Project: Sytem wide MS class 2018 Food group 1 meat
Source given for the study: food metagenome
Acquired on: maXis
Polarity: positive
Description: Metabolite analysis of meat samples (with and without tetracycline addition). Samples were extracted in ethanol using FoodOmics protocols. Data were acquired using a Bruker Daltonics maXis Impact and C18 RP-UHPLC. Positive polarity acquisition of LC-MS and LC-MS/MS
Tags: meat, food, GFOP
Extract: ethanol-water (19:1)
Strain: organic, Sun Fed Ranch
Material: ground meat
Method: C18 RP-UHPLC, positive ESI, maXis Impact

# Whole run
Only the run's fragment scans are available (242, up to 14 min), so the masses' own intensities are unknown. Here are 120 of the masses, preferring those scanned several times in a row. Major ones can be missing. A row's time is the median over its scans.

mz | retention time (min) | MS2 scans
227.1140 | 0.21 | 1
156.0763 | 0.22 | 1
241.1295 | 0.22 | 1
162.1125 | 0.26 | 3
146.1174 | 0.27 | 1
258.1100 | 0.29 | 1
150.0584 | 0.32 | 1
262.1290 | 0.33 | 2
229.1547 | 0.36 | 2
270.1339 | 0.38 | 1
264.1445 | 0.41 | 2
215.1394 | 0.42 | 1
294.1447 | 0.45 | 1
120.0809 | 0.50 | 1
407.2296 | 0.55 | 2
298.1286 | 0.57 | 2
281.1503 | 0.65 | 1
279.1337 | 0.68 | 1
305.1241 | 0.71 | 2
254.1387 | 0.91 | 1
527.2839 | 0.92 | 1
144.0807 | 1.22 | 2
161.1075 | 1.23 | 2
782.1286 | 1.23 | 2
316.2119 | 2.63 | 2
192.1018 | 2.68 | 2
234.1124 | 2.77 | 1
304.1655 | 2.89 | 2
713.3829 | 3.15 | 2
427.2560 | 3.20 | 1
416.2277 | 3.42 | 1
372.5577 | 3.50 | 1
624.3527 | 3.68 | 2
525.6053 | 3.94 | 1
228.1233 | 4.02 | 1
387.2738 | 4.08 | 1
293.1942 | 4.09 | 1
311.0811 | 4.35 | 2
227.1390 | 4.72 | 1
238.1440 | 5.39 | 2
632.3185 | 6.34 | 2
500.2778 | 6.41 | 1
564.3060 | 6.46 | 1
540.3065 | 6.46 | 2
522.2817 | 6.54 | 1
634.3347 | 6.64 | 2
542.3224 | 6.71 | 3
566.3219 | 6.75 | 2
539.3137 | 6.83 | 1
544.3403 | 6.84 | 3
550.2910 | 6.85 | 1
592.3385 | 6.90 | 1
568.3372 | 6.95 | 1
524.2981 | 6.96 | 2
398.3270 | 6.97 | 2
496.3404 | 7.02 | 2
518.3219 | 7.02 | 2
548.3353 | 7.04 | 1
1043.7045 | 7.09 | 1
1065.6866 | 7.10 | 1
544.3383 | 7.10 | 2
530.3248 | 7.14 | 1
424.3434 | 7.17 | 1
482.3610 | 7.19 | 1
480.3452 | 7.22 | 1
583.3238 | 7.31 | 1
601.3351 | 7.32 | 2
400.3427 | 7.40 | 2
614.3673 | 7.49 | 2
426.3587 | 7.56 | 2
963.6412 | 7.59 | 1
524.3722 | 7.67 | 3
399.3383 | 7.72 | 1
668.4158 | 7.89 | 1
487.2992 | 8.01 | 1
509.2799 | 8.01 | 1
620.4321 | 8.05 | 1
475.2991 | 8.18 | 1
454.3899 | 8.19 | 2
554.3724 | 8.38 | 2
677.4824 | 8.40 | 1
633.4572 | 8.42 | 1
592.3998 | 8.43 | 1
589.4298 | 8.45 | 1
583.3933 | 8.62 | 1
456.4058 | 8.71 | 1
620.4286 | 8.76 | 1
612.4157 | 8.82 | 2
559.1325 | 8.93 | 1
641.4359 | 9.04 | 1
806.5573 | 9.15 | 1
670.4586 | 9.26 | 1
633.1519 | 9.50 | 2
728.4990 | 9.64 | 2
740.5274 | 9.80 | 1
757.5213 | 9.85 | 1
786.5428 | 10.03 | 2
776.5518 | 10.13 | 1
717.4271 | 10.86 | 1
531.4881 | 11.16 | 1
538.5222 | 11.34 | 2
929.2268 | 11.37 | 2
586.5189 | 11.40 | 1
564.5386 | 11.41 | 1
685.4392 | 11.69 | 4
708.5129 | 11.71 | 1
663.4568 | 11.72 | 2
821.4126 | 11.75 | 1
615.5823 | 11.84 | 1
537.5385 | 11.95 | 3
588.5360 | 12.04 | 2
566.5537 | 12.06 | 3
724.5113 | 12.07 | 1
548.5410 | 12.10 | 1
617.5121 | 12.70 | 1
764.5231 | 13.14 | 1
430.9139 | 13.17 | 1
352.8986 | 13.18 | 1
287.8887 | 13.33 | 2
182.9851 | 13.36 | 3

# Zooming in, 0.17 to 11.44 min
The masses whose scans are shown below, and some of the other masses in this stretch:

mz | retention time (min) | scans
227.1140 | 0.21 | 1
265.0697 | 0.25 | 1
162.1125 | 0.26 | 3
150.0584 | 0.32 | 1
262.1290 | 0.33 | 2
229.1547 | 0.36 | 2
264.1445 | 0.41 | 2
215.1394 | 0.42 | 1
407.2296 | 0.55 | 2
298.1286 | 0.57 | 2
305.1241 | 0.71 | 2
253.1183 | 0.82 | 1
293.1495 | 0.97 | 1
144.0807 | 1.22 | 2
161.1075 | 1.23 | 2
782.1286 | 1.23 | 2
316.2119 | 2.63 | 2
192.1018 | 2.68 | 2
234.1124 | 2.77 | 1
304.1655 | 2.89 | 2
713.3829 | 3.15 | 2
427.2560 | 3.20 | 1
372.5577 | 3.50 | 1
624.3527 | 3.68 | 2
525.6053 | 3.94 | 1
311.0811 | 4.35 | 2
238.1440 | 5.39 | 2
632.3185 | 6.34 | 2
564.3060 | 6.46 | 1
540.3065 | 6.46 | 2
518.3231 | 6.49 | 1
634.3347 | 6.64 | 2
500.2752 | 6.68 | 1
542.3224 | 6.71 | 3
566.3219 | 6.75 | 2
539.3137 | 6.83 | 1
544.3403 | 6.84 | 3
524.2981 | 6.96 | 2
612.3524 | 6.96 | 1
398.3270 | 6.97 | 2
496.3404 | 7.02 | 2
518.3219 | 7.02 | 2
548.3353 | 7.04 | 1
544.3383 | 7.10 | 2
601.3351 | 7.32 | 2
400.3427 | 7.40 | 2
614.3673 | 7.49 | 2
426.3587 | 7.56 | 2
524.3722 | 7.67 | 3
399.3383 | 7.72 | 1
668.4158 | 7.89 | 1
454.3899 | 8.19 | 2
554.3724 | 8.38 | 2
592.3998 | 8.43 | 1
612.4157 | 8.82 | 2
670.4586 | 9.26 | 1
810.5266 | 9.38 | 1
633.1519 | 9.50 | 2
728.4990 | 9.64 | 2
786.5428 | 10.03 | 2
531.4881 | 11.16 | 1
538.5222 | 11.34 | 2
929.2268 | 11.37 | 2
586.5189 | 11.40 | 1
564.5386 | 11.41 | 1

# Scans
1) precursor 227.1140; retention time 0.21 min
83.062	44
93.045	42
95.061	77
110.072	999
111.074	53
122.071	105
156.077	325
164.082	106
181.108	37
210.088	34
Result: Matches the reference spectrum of Carnosine. Formula C9H14N4O3, ion [M+H]+, structure NCCC(=O)NC(Cc1c[nH]cn1)C(=O)O. Regioisomers cannot be ruled out by MS2. Belongs to Organic acids and derivatives / Peptidomimetics.
Annotated peaks:
- 210.088 C9H12N3O3+
- 181.108 C8H13N4O+
- 164.082 C8H10N3O+
- 156.077 C6H10N3O2+
- 122.071 C6H8N3+
- 110.072 C5H8N3+ histidine immonium
- 95.061 C5H7N2+
- 93.045 C5H5N2+

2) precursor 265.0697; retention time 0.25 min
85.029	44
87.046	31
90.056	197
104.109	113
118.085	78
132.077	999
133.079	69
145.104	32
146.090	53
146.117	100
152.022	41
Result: Comes out with scan 1, and together they fit one molecule, C9H14N4O3, as [M+H]+ there and [M+K]+ here. Tentatively Carnosine, NCCC(=O)NC(Cc1cnc[nH]1)C(=O)O (C9H14N4O3, [M+K]+). This ion alone may not settle the call. (p = 0.63).
Annotated peaks:
- 152.022 C4H7KN3O+
- 132.077 C4H10N3O2+
- 90.056 C3H8NO2+
- 85.029 C4H5O2+

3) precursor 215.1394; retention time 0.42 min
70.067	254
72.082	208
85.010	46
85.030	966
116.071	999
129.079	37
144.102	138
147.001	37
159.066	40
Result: Likely formula C10H18N2O3 ([M+H]+, ion C10H19N2O3+).

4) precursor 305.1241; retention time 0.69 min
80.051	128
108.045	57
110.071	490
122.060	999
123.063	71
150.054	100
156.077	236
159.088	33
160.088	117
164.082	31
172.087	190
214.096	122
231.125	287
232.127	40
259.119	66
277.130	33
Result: Likely formula C14H16N4O4 ([M+H]+, ion C14H17N4O4+). (p = 0.83). Likely class: Carboxylic acids and derivatives.
Ranked candidates for C14H16N4O4 [M+H]+:
- O=Cc1cccn1CCC(=O)NC(Cc1cnc[nH]1)C(=O)O (in silico), p=0.14
- CC(=O)c1cccn1CC(=O)NC(Cc1cnc[nH]1)C(=O)O (in silico), p=0.03
- none of these, p=0.83
Annotated peaks:
- 259.119 C13H15N4O2+
- 231.125 C12H15N4O+
- 214.096 C9H14N2O4+•
- 172.087 C10H10N3+
- 160.088 C9H10N3+
- 156.077 C6H10N3O2+
- 150.054 C6H6N4O+•
- 122.060 C7H8NO+
- 110.071 C5H8N3+
- 108.045 C6H6NO+

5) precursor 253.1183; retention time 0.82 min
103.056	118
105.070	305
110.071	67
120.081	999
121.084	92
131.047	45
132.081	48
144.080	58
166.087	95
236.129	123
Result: [M+H]+ of C12H16N2O4; a weak lead is Ser-phe, NC(CO)C(=O)NC(Cc1ccccc1)C(=O)O or something close to it. (p = 0.65). Likely class: Carboxylic acids and derivatives.
Annotated peaks:
- 166.087 C9H12NO2+
- 144.080 C10H10N+
- 132.081 C9H10N+
- 120.081 C8H10N+
- 105.070 C8H9+

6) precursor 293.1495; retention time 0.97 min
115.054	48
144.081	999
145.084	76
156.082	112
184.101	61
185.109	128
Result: Best ion formula, uncertain: C15H21N2O4+. (p = 0.66).
Ranked candidates for C15H20N2O4 [M+H]+:
- NCCc1cn(C2OC(CO)C(O)C2O)c2ccccc12 (in silico), p=0.15
- none of these, p=0.85
Annotated peaks:
- 156.082 C11H10N+
- 144.081 C10H10N+
- 115.054 C9H7+

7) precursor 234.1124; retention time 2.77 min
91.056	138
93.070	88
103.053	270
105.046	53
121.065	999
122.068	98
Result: Best ion formula, uncertain: C13H16NO3+. The call may need more than this one scan. (p = 0.57).
Annotated peaks:
- 121.065 C8H9O+
- 93.070 C7H9+

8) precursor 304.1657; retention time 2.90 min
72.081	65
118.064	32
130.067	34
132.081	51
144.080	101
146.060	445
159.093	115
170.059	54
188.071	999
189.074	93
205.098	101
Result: [M+H]+ of C16H21N3O3; a weak lead is Val-trp, CC(C)C(N)C(=O)NC(Cc1c[nH]c2ccccc12)C(=O)O or something close to it. (p = 0.63).
Annotated peaks:
- 205.098 C11H13N2O2+
- 188.071 C11H10NO2+
- 146.060 C9H8NO+
- 144.080 C10H10N+
- 132.081 C9H10N+
- 72.081 C4H10N+

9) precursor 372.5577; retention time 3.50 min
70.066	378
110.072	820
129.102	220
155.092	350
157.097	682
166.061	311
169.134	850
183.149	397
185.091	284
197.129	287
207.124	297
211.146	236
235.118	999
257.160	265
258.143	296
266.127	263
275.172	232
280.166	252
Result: Small ions: 155.092 C6H11N4O+, 70.066 C4H8N+. Commonly read as 70.066 (proline immonium), though other structures fit. Formula: undetermined. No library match.

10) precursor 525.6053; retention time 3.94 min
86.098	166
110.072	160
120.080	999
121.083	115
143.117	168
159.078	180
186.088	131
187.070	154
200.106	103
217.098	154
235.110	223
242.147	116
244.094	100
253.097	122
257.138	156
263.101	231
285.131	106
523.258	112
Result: Small ions: 120.080 C8H10N+. Commonly read as 120.080 (phenylalanine immonium), though other structures fit. Formula: undetermined. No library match.

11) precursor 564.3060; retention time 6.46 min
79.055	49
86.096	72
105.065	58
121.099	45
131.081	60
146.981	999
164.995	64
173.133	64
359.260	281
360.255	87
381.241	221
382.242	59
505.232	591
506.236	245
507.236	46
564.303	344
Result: Probably LPC 20:5, C28H48NO7P, as [M+Na]+. (p = 0.83).
Annotated peaks:
- 564.303 precursor
- 505.232 C25H39NaO7P+
- 360.255 C22H34NO3+
- 173.133 C13H17+
- 146.981 C2H5NaO4P+
- 86.096 C5H12N+
- 79.055 C6H7+

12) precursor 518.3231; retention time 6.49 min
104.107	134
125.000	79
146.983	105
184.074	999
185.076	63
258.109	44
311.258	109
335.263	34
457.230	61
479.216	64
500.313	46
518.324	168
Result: Probably LPC 18:3, C26H48NO7P, as [M+H]+. (p = 0.75).
Annotated peaks:
- 518.324 precursor
- 500.313 C26H47NO6P+
- 311.258 C19H35O3+
- 258.109 C8H21NO6P+
- 184.074 C5H15NO4P+
- 125.000 C2H6O4P+
- 104.107 C5H14NO+

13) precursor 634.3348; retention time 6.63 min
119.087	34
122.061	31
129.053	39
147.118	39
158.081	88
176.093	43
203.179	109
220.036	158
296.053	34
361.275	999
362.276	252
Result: Best ion formula, uncertain: C30H53NO11P+. (p = 0.54).
Annotated peaks:
- 361.275 C23H37O3+
- 220.036 C7H11NO5P+
- 203.179 C15H23+
- 158.081 C7H12NO3+

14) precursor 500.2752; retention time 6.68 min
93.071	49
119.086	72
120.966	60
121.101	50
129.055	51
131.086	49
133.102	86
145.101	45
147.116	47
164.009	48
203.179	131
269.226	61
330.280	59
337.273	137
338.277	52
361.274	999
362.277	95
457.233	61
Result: Probably LPE 18:2, C23H44NO7P, as [M+Na]+. A better scan would help confirm this. (p = 0.80).
Annotated peaks:
- 457.233 C21H39NaO7P+
- 330.280 C22H36NO+
- 203.179 C15H23+
- 164.009 C2H8NNaO4P+
- 147.116 C11H15+
- 145.101 C11H13+
- 133.102 C10H13+
- 131.086 C10H11+
- 129.055 C6H9O3+
- 121.101 C9H13+
- 119.086 C9H11+
- 93.071 C7H9+

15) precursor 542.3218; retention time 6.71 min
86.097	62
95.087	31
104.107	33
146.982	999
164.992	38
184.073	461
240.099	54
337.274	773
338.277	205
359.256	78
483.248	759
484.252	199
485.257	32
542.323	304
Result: Likely formula C26H50NO7P ([M+Na]+, ion C26H50NNaO7P+). (p = 0.99). Likely class: Glycerophospholipids.
Annotated peaks:
- 542.323 precursor
- 483.248 C23H41NaO7P+
- 359.256 C21H36NaO3+
- 337.274 C21H37O3+
- 146.982 C2H5NaO4P+
- 86.097 C5H12N+

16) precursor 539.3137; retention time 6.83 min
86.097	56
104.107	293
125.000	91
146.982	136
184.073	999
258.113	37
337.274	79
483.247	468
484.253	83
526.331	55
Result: Small ions: 104.107 C5H14NO+, 86.097 C5H12N+. Commonly read as 104.107 (choline), though other structures fit. Formula: undetermined. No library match.

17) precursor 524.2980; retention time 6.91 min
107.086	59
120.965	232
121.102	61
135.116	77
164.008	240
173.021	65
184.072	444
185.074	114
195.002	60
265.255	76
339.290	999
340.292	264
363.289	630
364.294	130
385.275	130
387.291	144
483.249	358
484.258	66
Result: Probably LPS 18:1, C24H46NO9P, as [M+H]+. (p = 0.76).
Annotated peaks:
- 363.289 C23H39O3+
- 339.290 C21H39O3+
- 184.072 C5H15NO4P+
- 173.021 C3H10O6P+
- 107.086 C8H11+

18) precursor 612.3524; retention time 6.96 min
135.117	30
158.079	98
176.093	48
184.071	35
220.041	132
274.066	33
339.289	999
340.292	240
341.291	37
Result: Best ion formula, uncertain: C28H55NO11P+. (p = 0.50).
Annotated peaks:
- 339.289 C21H39O3+
- 176.093 C7H14NO4+

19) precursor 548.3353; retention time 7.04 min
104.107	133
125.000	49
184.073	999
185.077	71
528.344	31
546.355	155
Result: Best ion formula, uncertain: C27H51NO8P+.
Annotated peaks:
- 184.073 C5H15NO4P+
- 125.000 C2H6O4P+
- 104.107 C5H14NO+

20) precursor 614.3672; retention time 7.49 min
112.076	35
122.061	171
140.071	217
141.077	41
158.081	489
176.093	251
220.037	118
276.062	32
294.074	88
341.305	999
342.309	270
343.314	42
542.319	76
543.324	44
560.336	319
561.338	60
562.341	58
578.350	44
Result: Mass differences fit 3 H2O to 560.336. Small ions: 158.081 C7H12NO3+, 140.071 C7H10NO2+, 122.061 C7H8NO+. Formula: undetermined. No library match.

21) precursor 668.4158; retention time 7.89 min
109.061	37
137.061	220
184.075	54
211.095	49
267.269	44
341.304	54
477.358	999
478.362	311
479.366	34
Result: Small ions: 137.061 C8H9O2+. Tentative formulas, best first: C39H58NO8+, score 0.35. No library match.

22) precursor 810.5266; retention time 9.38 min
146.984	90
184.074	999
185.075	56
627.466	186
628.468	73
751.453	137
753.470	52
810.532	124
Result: Best ion formula, uncertain: C42H78NNaO10P+. (p = 0.90). Likely class: Glycerophospholipids. This ion alone may not settle the call.
Annotated peaks:
- 810.532 precursor
- 753.470 C39H71NaO10P+
- 751.453 C39H69NaO10P+
- 146.984 C4H4O4P+

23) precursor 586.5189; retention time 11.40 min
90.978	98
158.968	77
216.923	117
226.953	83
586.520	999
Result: Ion formula C36H69NNaO3+; adduct and structure open. This ion alone may not settle the call.

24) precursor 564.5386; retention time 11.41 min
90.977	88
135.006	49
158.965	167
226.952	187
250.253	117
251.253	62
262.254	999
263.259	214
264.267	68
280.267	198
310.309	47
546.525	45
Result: A weak lead: Cer 36:2;O2, C36H69NO3, [M+H]+. (p = 0.70).
Annotated peaks:
- 546.525 C36H68NO2+
- 310.309 C20H40NO+
- 262.254 C18H32N+
- 250.253 C17H32N+

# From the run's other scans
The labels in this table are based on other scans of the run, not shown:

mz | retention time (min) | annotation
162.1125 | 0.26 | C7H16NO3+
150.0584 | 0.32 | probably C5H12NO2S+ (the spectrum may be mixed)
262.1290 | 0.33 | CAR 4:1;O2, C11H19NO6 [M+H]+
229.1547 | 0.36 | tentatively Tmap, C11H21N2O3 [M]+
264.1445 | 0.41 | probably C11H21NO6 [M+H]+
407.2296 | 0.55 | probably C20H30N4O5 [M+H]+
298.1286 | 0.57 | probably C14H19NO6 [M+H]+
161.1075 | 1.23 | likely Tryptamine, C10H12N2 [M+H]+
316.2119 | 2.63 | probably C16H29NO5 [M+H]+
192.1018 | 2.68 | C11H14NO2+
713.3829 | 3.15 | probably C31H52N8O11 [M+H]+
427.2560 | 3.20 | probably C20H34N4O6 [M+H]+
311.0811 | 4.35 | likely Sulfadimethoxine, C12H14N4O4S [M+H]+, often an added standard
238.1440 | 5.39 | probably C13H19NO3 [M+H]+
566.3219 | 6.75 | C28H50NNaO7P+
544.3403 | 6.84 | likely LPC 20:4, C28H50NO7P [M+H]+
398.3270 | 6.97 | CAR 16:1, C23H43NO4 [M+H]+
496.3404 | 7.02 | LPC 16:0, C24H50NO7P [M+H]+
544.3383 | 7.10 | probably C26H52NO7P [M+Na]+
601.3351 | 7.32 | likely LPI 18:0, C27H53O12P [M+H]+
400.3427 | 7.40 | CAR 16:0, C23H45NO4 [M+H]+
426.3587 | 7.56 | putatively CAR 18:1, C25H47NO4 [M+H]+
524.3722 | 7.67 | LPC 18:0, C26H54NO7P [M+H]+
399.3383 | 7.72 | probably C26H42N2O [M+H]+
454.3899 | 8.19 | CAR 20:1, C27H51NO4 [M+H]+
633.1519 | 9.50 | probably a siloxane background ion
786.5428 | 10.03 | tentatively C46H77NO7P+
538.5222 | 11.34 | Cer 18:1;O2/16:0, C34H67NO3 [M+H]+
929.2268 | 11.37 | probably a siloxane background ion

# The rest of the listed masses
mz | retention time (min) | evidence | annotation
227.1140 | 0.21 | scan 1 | putatively Carnosine, C9H14N4O3 [M+H]+
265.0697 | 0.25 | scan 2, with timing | probably [M+K]+ of the molecule that gives 227.1140 (putatively Carnosine)
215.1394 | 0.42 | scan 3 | probably C10H18N2O3 [M+H]+
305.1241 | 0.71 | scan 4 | probably C14H16N4O4 [M+H]+
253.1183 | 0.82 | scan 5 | tentatively Ser-phe or an isomer, C12H16N2O4 [M+H]+
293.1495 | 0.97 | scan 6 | tentatively C15H21N2O4+
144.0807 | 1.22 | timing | probably [M+H-NH3]+ of the molecule that gives 161.1075 (likely Tryptamine)
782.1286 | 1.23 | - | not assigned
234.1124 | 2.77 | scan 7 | tentatively C13H16NO3+
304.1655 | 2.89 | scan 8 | tentatively Val-trp or an isomer, C16H21N3O3 [M+H]+
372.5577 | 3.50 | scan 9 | not assigned
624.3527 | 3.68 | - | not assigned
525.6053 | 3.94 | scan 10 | not assigned
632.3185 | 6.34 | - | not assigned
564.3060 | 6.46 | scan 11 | likely LPC 20:5, C28H48NO7P [M+Na]+
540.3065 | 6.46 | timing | probably [M+Na]+ of the molecule that gives 518.3231 (likely LPC 18:3)
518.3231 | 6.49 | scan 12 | likely LPC 18:3, C26H48NO7P [M+H]+
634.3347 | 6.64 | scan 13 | tentatively C30H53NO11P+
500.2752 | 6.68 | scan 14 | likely LPE 18:2, C23H44NO7P [M+Na]+
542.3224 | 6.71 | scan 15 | probably C26H50NO7P [M+Na]+
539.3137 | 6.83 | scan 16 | not assigned
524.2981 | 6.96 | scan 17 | likely LPS 18:1, C24H46NO9P [M+H]+
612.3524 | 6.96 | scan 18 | tentatively C28H55NO11P+
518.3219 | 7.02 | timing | probably [M+Na]+ of the molecule that gives 496.3404 (LPC 16:0)
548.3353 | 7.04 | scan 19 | tentatively C27H51NO8P+
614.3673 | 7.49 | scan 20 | not assigned
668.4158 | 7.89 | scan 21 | not assigned
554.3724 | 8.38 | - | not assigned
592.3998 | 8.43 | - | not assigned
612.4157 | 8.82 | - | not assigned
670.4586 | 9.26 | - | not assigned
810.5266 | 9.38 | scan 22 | tentatively C42H78NNaO10P+
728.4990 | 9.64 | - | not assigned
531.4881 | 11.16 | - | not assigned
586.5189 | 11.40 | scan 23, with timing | probably [M+Na]+ of the molecule that gives 564.5386 (tentatively Cer 36:2;O2)
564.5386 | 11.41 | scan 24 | tentatively Cer 36:2;O2, C36H69NO3 [M+H]+

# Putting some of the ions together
- At 0.21 min, 2 masses probably come from one molecule, putatively Carnosine (C9H14N4O3): 227.1140 [M+H]+ and 265.0697 [M+K]+.
- At 1.23 min, 2 masses probably come from one molecule, likely Tryptamine (C10H12N2): 161.1075 [M+H]+ and 144.0807 [M+H-NH3]+.
- At 6.49 min, 2 masses probably come from one molecule, likely LPC 18:3 (C26H48NO7P): 518.3231 [M+H]+ and 540.3065 [M+Na]+.
- At 7.02 min, 2 masses probably come from one molecule, LPC 16:0 (C24H50NO7P): 496.3404 [M+H]+ and 518.3219 [M+Na]+.
- At 11.41 min, 2 masses probably come from one molecule, tentatively Cer 36:2;O2 (C36H69NO3): 564.5386 [M+H]+ and 586.5189 [M+Na]+.